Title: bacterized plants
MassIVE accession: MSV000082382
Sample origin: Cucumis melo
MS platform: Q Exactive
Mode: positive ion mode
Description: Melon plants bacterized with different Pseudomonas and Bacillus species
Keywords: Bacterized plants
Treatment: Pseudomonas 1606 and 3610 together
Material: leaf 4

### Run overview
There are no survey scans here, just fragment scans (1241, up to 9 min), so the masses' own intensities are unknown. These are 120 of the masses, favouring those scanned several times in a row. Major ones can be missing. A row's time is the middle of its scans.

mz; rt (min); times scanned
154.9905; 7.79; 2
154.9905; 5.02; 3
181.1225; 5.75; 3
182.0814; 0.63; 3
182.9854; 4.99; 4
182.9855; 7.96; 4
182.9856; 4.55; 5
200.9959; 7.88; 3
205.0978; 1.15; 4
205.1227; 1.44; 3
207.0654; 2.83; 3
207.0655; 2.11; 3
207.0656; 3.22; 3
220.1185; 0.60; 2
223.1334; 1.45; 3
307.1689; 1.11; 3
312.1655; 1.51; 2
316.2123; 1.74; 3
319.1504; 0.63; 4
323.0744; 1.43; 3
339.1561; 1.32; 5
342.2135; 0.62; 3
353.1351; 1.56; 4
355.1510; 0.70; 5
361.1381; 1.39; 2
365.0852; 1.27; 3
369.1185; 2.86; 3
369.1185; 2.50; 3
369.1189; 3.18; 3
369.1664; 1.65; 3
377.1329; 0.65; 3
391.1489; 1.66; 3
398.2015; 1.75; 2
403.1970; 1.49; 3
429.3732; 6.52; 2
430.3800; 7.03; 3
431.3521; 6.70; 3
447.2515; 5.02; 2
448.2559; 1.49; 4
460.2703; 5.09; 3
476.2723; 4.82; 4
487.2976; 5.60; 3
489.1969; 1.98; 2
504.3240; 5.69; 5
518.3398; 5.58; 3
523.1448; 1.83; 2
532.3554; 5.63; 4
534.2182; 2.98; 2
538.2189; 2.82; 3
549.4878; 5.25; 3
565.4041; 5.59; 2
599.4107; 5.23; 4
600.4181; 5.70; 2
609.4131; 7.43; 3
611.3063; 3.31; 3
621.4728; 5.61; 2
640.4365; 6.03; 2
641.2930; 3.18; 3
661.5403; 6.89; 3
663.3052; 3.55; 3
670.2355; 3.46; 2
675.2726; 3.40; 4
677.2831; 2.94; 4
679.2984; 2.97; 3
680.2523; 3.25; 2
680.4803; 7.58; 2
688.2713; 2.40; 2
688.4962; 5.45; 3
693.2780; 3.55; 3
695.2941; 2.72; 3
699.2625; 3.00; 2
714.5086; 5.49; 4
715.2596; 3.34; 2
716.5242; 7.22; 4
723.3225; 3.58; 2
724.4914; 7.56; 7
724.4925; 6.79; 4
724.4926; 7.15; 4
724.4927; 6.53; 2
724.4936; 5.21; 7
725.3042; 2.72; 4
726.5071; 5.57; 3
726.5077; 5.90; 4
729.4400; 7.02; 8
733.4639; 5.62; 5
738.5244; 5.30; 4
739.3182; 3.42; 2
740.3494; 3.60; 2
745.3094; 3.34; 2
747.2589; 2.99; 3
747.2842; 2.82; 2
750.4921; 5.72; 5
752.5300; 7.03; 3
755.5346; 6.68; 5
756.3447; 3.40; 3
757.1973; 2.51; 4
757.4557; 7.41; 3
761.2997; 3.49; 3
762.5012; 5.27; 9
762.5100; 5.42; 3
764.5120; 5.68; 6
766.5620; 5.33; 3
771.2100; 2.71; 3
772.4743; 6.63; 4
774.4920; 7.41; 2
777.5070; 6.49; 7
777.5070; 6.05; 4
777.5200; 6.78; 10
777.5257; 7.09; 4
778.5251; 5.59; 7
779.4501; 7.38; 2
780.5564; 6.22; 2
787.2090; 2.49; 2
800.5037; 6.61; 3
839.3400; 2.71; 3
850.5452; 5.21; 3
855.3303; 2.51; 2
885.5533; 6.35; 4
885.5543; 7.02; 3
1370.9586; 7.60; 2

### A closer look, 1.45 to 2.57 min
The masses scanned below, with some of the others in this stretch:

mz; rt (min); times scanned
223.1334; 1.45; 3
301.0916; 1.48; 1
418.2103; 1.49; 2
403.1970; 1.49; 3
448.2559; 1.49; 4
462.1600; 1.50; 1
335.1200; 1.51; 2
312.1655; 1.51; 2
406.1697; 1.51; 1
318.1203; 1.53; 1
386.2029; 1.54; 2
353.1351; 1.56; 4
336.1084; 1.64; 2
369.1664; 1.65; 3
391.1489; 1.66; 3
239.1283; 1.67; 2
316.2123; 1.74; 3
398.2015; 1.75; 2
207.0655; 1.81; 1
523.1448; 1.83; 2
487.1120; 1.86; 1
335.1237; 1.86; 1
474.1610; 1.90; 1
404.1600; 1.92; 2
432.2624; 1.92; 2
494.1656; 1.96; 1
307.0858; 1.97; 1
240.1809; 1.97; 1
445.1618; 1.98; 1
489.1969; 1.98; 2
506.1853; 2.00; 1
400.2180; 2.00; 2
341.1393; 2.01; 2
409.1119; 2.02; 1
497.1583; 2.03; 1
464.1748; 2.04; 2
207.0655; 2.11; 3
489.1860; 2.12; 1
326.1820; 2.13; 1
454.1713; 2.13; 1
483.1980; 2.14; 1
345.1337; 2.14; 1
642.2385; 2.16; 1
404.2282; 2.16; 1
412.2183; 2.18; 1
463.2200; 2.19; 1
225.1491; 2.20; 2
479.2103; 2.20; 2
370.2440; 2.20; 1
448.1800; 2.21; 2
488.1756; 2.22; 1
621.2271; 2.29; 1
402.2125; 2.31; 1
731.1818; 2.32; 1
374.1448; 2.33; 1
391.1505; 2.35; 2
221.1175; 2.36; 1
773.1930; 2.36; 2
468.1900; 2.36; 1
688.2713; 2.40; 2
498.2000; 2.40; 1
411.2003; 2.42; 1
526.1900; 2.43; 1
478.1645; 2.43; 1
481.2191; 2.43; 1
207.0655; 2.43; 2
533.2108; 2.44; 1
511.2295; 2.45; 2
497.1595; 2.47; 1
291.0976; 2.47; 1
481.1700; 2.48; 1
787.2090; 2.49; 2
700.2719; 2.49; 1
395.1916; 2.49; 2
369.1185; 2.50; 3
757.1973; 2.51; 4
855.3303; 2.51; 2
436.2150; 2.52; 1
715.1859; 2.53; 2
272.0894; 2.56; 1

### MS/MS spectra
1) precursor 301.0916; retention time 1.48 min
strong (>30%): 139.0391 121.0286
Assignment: Ion C13H17O8+, likely [M+H]+ of C13H16O8; structure open. Another ion of the same compound would help confirm this.
Peak assignments: 121.0286 C7H5O2+ (loss of C6H12O6); 139.0391 C7H7O3+ (loss of C6H10O5)

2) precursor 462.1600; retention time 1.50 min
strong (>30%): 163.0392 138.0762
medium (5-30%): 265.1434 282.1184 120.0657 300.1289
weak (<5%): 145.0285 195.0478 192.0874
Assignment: Small ions: 120.0657 C4H10NO3+. Tentative formulas, best first: C19H28NO12+ 0.49. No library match.

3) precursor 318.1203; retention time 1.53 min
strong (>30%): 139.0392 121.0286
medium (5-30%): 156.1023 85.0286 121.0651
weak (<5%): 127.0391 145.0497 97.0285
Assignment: [M+NH4]+ of C13H16O8; a weak lead is Benzoic acid + 1O, O-Hex, O=C(O)c1ccc(OC2OC(CO)C(O)C(O)C2O)cc1 or something close to it. Likely class: Organooxygen compounds.
Peak assignments: 85.0286 C4H5O2+; 121.0286 C7H5O2+ (loss of C6H15NO6); 121.0651 C8H9O+ (loss of C5H11NO7); 127.0391 C6H7O3+ (loss of C7H13NO5); 139.0392 C7H7O3+ (loss of C6H13NO5); 156.1023 C8H14NO2+ (loss of C5H6O6)
Ranked candidates for C13H16O8 [M+NH4]+: Benzoic acid + 1O, O-Hex, O=C(O)c1ccc(OC2OC(CO)C(O)C(O)C2O)cc1 0.14; glucosyl salicylate, O=C(OC1OC(CO)C(O)C(O)C1O)c1ccccc1O 0.04; 1-(4-Hydroxybenzoyl)glucose, O=C(OC1OC(CO)C(O)C(O)C1O)c1ccc(O)cc1 0.04; none of these 0.78

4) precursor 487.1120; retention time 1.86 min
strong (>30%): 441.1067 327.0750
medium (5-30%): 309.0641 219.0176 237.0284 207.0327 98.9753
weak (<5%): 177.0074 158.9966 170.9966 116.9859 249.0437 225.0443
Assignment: Likely metal adduct ion.

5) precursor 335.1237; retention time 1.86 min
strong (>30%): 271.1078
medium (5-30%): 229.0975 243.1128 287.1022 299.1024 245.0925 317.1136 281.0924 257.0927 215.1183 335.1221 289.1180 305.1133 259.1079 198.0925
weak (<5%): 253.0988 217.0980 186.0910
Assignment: Ion C16H19N2O6+, likely [M+H]+ of C16H18N2O6; structure open.
Peak assignments: 198.0925 C13H12NO+ (loss of C3H7NO5); 215.1183 C13H15N2O+ (loss of C3H4O5); 229.0975 C13H13N2O2+ (loss of C3H6O4); 243.1128 C14H15N2O2+ (loss of C2H4O4); 245.0925 C13H13N2O3+ (loss of C3H6O3); 257.0927 C14H13N2O3+ (loss of C2H6O3); 259.1079 C14H15N2O3+ (loss of C2H4O3); 271.1078 C15H15N2O3+ (loss of CH2O2 + H2O); 281.0924 C16H13N2O3+ (loss of 3 H2O); 287.1022 C15H15N2O4+ (loss of CH4O2); 289.1180 C15H17N2O4+ (loss of CH2O2); 299.1024 C16H15N2O4+ (loss of 2 H2O); 305.1133 C15H17N2O5+ (loss of CH2O); 317.1136 C16H17N2O5+ (loss of H2O); 335.1221 C16H19N2O6+ precursor

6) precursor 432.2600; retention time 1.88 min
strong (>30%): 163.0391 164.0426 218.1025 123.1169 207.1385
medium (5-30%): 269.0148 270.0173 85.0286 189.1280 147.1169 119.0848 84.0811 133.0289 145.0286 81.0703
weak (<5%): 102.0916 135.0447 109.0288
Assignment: Best ion formula, uncertain: C21H38NO8+. A better scan would help confirm this.
Peak assignments: 81.0703 C6H9+; 85.0286 C4H5O2+; 119.0848 C9H11+; 123.1169 C9H15+; 133.0289 C8H5O2+; 145.0286 C9H5O2+; 147.1169 C11H15+; 163.0391 C9H7O3+; 189.1280 C13H17O+; 207.1385 C13H19O2+; 218.1025 C9H16NO5+

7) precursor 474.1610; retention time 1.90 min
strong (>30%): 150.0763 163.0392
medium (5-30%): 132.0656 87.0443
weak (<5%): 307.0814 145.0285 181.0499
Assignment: Composition C20H28NO12+; not identified further.
Peak assignments: 87.0443 C4H7O2+; 132.0656 C5H10NO3+; 150.0763 C5H12NO4+; 163.0392 C9H7O3+; 307.0814 C15H15O7+ (loss of C5H13NO5)

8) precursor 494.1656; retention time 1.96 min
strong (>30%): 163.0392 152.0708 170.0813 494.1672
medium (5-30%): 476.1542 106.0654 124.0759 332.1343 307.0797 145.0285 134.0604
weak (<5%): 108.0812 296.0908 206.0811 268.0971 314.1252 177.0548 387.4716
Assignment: Ion C23H28NO11+, likely [M+H]+ of C23H27NO11; structure open.
Peak assignments: 106.0654 C7H8N+; 124.0759 C7H10NO+; 134.0604 C8H8NO+; 145.0285 C9H5O2+; 152.0708 C8H10NO2+; 163.0392 C9H7O3+; 170.0813 C8H12NO3+; 332.1343 C14H22NO8+ (loss of C9H6O3); 476.1542 C23H26NO10+ (loss of H2O); 494.1672 C23H28NO11+ precursor
Ranked candidates for C23H27NO11 [M+H]+: Cc1ncc(COC2OC(COC(=O)C=Cc3ccc(O)c(O)c3)C(O)C(O)C2O)c(CO)c1O (in silico) 0.13; none of these 0.87

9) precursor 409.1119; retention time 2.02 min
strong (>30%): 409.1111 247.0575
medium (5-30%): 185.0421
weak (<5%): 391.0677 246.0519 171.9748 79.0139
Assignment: Ion C17H22NaO10+, likely [M+Na]+ of C17H22O10; structure open. Likely class: Organooxygen compounds.
Peak assignments: 185.0421 C6H10NaO5+; 247.0575 C11H12NaO5+ (loss of C6H10O5); 409.1111 C17H22NaO10+ precursor
Ranked candidates for C17H22O10 [M+Na]+: Sinapic acid O-glucoside, COc1cc(C=CC(=O)O)cc(OC)c1OC1OC(CO)C(O)C(O)C1O 0.48; Sinapoylhexoside, COc1cc(C=CC(=O)OC2OC(CO)C(O)C(O)C2O)cc(OC)c1O 0.03; none of these 0.49

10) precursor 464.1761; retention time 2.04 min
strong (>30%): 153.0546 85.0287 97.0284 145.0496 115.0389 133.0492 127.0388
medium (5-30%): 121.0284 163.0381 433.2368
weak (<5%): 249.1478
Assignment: Tentative: Gaultherin (C19H26O12, [M+NH4]+), COC(=O)c1ccccc1OC1OC(COC2OCC(O)C(O)C2O)C(O)C(O)C1O, or a close isomer. Belongs to Organic oxygen compounds / Organooxygen compounds.
Peak assignments: 85.0287 C4H5O2+; 97.0284 C5H5O2+; 115.0389 C5H7O3+; 121.0284 C7H5O2+; 127.0388 C6H7O3+; 133.0492 C5H9O4+; 145.0496 C6H9O4+; 153.0546 C8H9O3+

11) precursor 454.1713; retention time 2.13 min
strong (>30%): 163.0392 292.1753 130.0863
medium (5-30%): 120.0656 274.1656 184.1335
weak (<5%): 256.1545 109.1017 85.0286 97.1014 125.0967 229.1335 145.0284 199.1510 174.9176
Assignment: Composition C21H28NO10+; not identified further. Likely class: Cinnamic acids and derivatives.
Peak assignments: 120.0656 C4H10NO3+; 130.0863 C6H12NO2+; 163.0392 C9H7O3+; 184.1335 C10H18NO2+; 256.1545 C13H22NO4+ (loss of C8H6O6); 274.1656 C13H24NO5+ (loss of C8H4O5)

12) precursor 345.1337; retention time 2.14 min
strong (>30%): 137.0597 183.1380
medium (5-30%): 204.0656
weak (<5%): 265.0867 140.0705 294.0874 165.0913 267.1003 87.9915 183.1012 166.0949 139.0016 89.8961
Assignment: Best ion formula, uncertain: C19H21O6+. Another ion of the same compound would help confirm this.
Peak assignments: 137.0597 C8H9O2+; 265.0867 C17H13O3+

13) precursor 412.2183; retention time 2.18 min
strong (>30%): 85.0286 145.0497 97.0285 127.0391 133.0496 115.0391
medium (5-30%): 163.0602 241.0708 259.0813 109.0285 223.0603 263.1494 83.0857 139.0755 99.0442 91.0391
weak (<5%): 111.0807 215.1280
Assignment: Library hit: 3-Hexenylvicianoside; C17H30O10; [M+NH4]+; C1(O)C(OCC2OC(OCCC=CCC)C(O)C(O)C2O)OCC(O)C1O. No standard was run, so an isomer is possible. Compound class: Lipids and lipid-like molecules > Fatty Acyls.
Peak assignments: 83.0857 C6H11+; 85.0286 C4H5O2+; 91.0391 C3H7O3+; 97.0285 C5H5O2+; 99.0442 C5H7O2+; 109.0285 C6H5O2+; 111.0807 C7H11O+; 115.0391 C5H7O3+; 127.0391 C6H7O3+; 133.0496 C5H9O4+; 139.0755 C8H11O2+; 145.0497 C6H9O4+; 163.0602 C6H11O5+; 215.1280 C11H19O4+ (loss of C6H15NO6); 223.0603 C11H11O5+; 263.1494 C12H23O6+ (loss of C5H11NO4)

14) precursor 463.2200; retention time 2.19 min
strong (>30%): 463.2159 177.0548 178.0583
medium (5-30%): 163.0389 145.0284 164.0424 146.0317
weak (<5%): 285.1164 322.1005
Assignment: No confident formula. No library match.

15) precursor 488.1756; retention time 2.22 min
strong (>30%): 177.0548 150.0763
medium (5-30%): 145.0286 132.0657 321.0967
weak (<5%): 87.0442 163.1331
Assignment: Small ions: 150.0763 C5H12NO4+, 132.0657 C5H10NO3+. Tentative formulas, best first: C21H30NO12+ 0.45; C25H30NO7S+ 0.12. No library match.

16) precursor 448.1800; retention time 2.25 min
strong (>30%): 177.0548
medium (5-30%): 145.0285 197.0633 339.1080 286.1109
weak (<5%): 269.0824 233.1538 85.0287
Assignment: [M+NH4]+ of C19H26O11; a weak lead is Regaloside F, COc1cc(C=CC(=O)OCC(O)COC2OC(CO)C(O)C(O)C2O)ccc1O or something close to it. Likely class: Glycerolipids.
Peak assignments: 145.0285 C9H5O2+; 177.0548 C10H9O3+; 339.1080 C16H19O8+
Ranked candidates for C19H26O11 [M+NH4]+: Regaloside F, COc1cc(C=CC(=O)OCC(O)COC2OC(CO)C(O)C(O)C2O)ccc1O 0.07; COc1cc(C=CC(=O)OCC2OC(OCC(O)CO)C(O)C(O)C2O)ccc1O (in silico) 0.03; none of these 0.90

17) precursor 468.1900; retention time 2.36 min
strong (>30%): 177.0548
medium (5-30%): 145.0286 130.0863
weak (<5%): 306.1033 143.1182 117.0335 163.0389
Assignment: Tentative formulas, best first: C21H31N3O7P+ 0.56. The first would be C21H30N3O7P as [M+H]+. Under C21H31N3O7P+: fragments: 177.0548 C10H9O3+, 145.0286 C9H5O2+, 143.1182 C7H15N2O+, 130.0863 C6H12NO2+. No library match.

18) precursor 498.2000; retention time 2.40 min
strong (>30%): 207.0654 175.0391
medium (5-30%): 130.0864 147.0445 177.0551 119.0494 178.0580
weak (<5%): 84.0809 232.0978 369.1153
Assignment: Composition C23H32NO11+; not identified further.
Peak assignments: 84.0809 C5H10N+; 119.0494 C8H7O+; 130.0864 C6H12NO2+; 147.0445 C9H7O2+; 175.0391 C10H7O3+; 177.0551 C10H9O3+; 207.0654 C11H11O4+

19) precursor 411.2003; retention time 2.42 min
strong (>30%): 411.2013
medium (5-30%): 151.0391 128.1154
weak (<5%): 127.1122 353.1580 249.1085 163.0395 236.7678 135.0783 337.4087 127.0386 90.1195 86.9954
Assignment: Best ion formula, uncertain: C19H32NaO8+. A better scan would help confirm this.
Peak assignments: 127.0386 C6H7O3+; 127.1122 C8H15O+; 135.0783 C7H12NaO+; 151.0391 C8H7O3+; 163.0395 C9H7O3+; 353.1580 C16H26NaO7+ (loss of C3H6O); 411.2013 C19H32NaO8+ precursor

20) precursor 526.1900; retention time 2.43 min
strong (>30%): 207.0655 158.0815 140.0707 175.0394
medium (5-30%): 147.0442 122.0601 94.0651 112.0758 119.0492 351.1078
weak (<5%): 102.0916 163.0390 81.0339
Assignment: Small ions: 158.0815 C7H12NO3+, 140.0707 C7H10NO2+, 122.0601 C7H8NO+, 112.0758 C6H10NO+, 94.0651 C6H8N+. Tentative formulas, best first: C28H32NO7S+ 0.23; C22H33NNaO12+ 0.16. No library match.

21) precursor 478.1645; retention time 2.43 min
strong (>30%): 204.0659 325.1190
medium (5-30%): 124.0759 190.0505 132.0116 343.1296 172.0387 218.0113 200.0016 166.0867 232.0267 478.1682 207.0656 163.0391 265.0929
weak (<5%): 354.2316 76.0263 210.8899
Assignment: Small ions: 166.0867 C9H12NO2+, 124.0759 C7H10NO+. Tentative formulas, best first: C22H28N3O7S+ 0.42. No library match.

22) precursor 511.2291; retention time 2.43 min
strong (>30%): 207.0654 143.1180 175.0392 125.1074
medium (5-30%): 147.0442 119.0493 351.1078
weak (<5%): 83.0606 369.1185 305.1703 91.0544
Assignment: Ion C24H35N2O10+, likely [M+H]+ of C24H34N2O10; structure open.
Peak assignments: 119.0493 C8H7O+; 125.1074 C7H13N2+; 143.1180 C7H15N2O+; 147.0442 C9H7O2+; 175.0392 C10H7O3+; 207.0654 C11H11O4+; 351.1078 C17H19O8+ (loss of C7H16N2O2)

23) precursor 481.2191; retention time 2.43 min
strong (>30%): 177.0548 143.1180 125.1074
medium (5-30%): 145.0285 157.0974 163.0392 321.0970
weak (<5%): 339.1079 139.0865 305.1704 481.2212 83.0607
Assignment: Tentative formulas, best first: C23H33N2O9+ 0.63. Under C23H33N2O9+: fragment formulas: 321.0970 C16H17O7+, 177.0548 C10H9O3+, 163.0392 C9H7O3+, 157.0974 C7H13N2O2+, 145.0285 C9H5O2+, 143.1180 C7H15N2O+, 125.1074 C7H13N2+. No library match.

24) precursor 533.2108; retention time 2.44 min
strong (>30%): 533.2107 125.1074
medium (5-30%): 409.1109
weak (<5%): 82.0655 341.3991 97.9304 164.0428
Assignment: Appears at about the same time as scan 22, and together they fit one molecule, C24H34N2O10, as [M+H]+ there and [M+Na]+ here. So this ion is probably C24H34N2NaO10+.
Peak assignments: 125.1074 C7H13N2+; 409.1109 C17H22NaO10+ (loss of C7H12N2); 533.2107 C24H34N2NaO10+ precursor

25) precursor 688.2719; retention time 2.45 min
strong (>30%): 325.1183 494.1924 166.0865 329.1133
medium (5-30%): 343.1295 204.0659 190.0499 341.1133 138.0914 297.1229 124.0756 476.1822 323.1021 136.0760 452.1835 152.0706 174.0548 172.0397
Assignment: Ion C33H42N3O13+, likely [M+H]+ of C33H41N3O13; structure open.
Peak assignments: 124.0756 C7H10NO+; 136.0760 C8H10NO+; 138.0914 C8H12NO+; 152.0706 C8H10NO2+; 166.0865 C9H12NO2+; 172.0397 C10H6NO2+; 174.0548 C10H8NO2+; 190.0499 C10H8NO3+; 204.0659 C11H10NO3+; 297.1229 C17H17N2O3+; 323.1021 C18H15N2O4+; 325.1183 C18H17N2O4+; 329.1133 C17H17N2O5+; 341.1133 C18H17N2O5+; 343.1295 C18H19N2O5+; 476.1822 C26H26N3O6+; 494.1924 C26H28N3O7+ (loss of C7H14O6)

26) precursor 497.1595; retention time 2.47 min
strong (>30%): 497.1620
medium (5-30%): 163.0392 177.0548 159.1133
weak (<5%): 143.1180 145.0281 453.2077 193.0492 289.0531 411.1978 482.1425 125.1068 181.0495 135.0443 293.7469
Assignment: Small ions: 159.1133 C7H15N2O2+, 143.1180 C7H15N2O+. Tentative formulas, best first: C22H29N2O9S+ 0.33. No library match.

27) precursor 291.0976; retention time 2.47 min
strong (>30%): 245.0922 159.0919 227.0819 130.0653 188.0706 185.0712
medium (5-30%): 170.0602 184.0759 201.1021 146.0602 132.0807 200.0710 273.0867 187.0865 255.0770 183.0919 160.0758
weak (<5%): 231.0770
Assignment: [M+H]+ of C14H14N2O5; best candidate, uncertain: Malonyltryptophan, O=C(O)CC(=O)NC(Cc1c[nH]c2ccccc12)C(=O)O. Likely class: Carboxylic acids and derivatives.
Peak assignments: 130.0653 C9H8N+ (loss of C5H7NO5); 132.0807 C9H10N+ (loss of C5H5NO5); 146.0602 C9H8NO+ (loss of C5H7NO4); 159.0919 C10H11N2+ (loss of C4H4O5); 160.0758 C10H10NO+ (loss of C4H5NO4); 170.0602 C11H8NO+ (loss of C3H7NO4); 183.0919 C12H11N2+ (loss of C2H4O5); 184.0759 C12H10NO+ (loss of C2H5NO4); 185.0712 C11H9N2O+ (loss of C3H6O4); 187.0865 C11H11N2O+ (loss of C3H4O4); 188.0706 C11H10NO2+ (loss of C3H5NO3); 200.0710 C12H10NO2+ (loss of C2H5NO3); 201.1021 C12H13N2O+ (loss of C2H2O4); 227.0819 C13H11N2O2+ (loss of CH2O2 + H2O); 231.0770 C12H11N2O3+ (loss of C2H4O2); 245.0922 C13H13N2O3+ (loss of CH2O2); 255.0770 C14H11N2O3+ (loss of 2 H2O); 273.0867 C14H13N2O4+ (loss of H2O)
Ranked candidates for C14H14N2O5 [M+H]+: Malonyltryptophan, O=C(O)CC(=O)NC(Cc1c[nH]c2ccccc12)C(=O)O 0.68; none of these 0.32

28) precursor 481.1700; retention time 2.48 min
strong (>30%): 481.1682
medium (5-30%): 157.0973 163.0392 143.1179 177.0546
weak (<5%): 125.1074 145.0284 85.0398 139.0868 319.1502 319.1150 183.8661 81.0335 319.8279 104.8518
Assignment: Best ion formula, uncertain: C23H29O11+. Another ion of the same compound would help confirm this.

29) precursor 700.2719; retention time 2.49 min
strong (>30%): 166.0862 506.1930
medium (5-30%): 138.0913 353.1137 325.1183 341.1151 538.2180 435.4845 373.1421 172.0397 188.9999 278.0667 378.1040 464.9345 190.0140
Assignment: Best ion formula, uncertain: C34H42N3O13+.
Peak assignments: 138.0913 C8H12NO+; 166.0862 C9H12NO2+; 172.0397 C10H6NO2+; 278.0667 C13H12NO6+; 325.1183 C18H17N2O4+; 341.1151 C21H15N3O2+•; 353.1137 C19H17N2O5+; 506.1930 C27H28N3O7+ (loss of C7H14O6); 538.2180 C28H32N3O8+ (loss of C6H10O5)

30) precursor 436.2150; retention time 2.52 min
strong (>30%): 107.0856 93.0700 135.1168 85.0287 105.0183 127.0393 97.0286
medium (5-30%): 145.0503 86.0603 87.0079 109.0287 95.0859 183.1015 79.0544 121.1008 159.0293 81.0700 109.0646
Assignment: Best ion formula, uncertain: C17H35NNaO10+. Another ion of the same compound would help confirm this.
Peak assignments: 79.0544 C6H7+; 81.0700 C6H9+; 85.0287 C4H5O2+; 86.0603 C4H8NO+; 87.0079 C3H3O3+; 93.0700 C7H9+; 95.0859 C7H11+; 97.0286 C5H5O2+; 105.0183 C3H5O4+; 107.0856 C8H11+; 109.0287 C6H5O2+; 109.0646 C7H9O+; 121.1008 C9H13+; 127.0393 C6H7O3+; 135.1168 C10H15+; 145.0503 C6H9O4+; 159.0293 C6H7O5+; 183.1015 C10H15O3+

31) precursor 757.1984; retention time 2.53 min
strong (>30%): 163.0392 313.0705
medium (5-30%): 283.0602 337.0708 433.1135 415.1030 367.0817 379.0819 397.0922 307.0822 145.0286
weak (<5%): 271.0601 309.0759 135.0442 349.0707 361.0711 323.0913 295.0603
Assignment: [M+H]+ of C36H36O18; a weak lead is O=C(C=Cc1ccc(O)c(O)c1)OCC1OC(OC2C(c3c(O)cc4oc(-c5ccc(O)cc5)cc(=O)c4c3O)OC(CO)C(O)C2O)C(O)C(O)C1O or something close to it.
Peak assignments: 135.0442 C8H7O2+; 145.0286 C9H5O2+; 163.0392 C9H7O3+; 271.0601 C15H11O5+; 283.0602 C16H11O5+; 307.0822 C15H15O7+; 309.0759 C18H13O5+; 313.0705 C17H13O6+; 337.0708 C19H13O6+; 367.0817 C20H15O7+; 379.0819 C21H15O7+; 397.0922 C21H17O8+; 415.1030 C21H19O9+; 433.1135 C21H21O10+
Ranked candidates for C36H36O18 [M+H]+: O=C(C=Cc1ccc(O)c(O)c1)OCC1OC(OC2C(c3c(O)cc4oc(-c5ccc(O)cc5)cc(=O)c4c3O)OC(CO)C(O)C2O)C(O)C(O)C1O 0.23; Isovitexin 7-O-(6'''-caffeoyl)-glucopyranoside, O=C(C=Cc1ccc(O)c(O)c1)OCC1OC(Oc2cc3oc(-c4ccc(O)cc4)cc(=O)c3c(O)c2C2OC(CO)C(O)C(O)C2O)C(O)C(O)C1O 0.08; none of these 0.69

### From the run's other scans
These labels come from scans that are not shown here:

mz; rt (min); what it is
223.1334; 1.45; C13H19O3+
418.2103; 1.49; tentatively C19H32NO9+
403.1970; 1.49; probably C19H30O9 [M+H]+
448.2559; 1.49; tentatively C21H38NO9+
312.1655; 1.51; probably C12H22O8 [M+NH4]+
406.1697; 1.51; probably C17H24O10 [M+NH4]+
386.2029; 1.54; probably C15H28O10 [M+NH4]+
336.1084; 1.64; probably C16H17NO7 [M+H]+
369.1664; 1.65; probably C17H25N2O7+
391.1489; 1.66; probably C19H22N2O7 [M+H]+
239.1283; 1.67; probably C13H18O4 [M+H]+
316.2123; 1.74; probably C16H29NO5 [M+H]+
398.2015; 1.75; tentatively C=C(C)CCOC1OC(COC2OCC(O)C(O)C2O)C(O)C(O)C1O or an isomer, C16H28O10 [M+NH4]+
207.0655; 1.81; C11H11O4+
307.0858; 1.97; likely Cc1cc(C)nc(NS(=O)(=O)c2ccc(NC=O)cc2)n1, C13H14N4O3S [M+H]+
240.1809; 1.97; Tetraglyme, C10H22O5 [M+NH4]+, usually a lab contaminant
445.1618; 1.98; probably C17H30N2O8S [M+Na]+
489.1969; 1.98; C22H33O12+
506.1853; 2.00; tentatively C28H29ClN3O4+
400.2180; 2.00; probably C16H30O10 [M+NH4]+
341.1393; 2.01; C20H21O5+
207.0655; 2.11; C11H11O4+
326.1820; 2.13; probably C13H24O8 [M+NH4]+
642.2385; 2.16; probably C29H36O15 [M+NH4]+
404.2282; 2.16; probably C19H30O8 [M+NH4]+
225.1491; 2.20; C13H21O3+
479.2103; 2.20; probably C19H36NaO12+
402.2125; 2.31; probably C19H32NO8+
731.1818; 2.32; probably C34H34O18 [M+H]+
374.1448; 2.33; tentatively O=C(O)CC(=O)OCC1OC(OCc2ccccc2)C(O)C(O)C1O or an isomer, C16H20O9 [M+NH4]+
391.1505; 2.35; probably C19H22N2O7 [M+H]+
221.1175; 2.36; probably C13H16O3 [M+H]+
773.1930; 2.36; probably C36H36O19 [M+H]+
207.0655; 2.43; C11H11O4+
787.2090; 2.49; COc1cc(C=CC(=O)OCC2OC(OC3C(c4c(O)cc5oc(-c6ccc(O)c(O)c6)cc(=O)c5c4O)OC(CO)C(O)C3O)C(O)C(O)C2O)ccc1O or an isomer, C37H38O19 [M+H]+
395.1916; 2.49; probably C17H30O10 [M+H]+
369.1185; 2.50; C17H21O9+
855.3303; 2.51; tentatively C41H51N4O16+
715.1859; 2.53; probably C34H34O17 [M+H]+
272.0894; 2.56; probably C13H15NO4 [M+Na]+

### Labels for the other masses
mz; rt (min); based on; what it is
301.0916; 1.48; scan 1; probably C13H16O8 [M+H]+
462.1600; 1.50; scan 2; unlabelled
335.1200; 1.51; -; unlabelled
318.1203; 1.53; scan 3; tentatively Benzoic acid + 1O, O-Hex or an isomer, C13H16O8 [M+NH4]+
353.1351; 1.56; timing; probably [M+NH4]+ of the molecule that gives 336.1084 (C16H17NO7)
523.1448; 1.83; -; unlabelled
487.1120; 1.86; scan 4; probably a metal adduct ion
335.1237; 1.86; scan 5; probably C16H18N2O6 [M+H]+
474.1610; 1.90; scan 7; C20H28NO12+
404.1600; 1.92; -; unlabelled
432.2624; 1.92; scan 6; tentatively C21H38NO8+
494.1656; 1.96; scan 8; probably C23H27NO11 [M+H]+
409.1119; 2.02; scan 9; probably C17H22O10 [M+Na]+
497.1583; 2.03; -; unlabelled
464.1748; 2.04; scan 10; tentatively Gaultherin or an isomer, C19H26O12 [M+NH4]+
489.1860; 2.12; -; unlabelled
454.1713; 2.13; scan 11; C21H28NO10+
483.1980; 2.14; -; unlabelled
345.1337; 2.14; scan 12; tentatively C19H21O6+
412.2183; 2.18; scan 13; putatively 3-Hexenylvicianoside or an isomer, C17H30O10 [M+NH4]+
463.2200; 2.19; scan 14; unlabelled
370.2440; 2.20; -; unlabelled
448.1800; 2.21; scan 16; tentatively Regaloside F or an isomer, C19H26O11 [M+NH4]+
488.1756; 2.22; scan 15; unlabelled
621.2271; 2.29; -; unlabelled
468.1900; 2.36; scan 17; unlabelled
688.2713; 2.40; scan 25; probably C33H41N3O13 [M+H]+
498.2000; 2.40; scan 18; C23H32NO11+
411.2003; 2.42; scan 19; tentatively C19H32NaO8+
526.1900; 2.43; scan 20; unlabelled
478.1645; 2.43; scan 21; unlabelled
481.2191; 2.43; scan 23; unlabelled
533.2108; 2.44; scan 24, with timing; probably [M+Na]+ of the molecule that gives 511.2295 (C24H34N2O10)
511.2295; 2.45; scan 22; probably C24H34N2O10 [M+H]+
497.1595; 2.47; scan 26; unlabelled
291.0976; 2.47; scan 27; tentatively Malonyltryptophan, C14H14N2O5 [M+H]+
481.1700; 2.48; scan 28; tentatively C23H29O11+
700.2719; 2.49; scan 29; tentatively C34H42N3O13+
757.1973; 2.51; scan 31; tentatively O=C(C=Cc1ccc(O)c(O)c1)OCC1OC(OC2C(c3c(O)cc4oc(-c5ccc(O)cc5)cc(=O)c4c3O)OC(CO)C(O)C2O)C(O)C(O)C1O or an isomer, C36H36O18 [M+H]+
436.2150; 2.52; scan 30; tentatively C17H35NNaO10+

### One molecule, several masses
- At 1.64 min, 2 masses probably come from one molecule, C16H17NO7: 336.1084 [M+H]+ and 353.1351 [M+NH4]+.
- At 2.45 min, 2 masses probably come from one molecule, C24H34N2O10: 511.2295 [M+H]+ and 533.2108 [M+Na]+.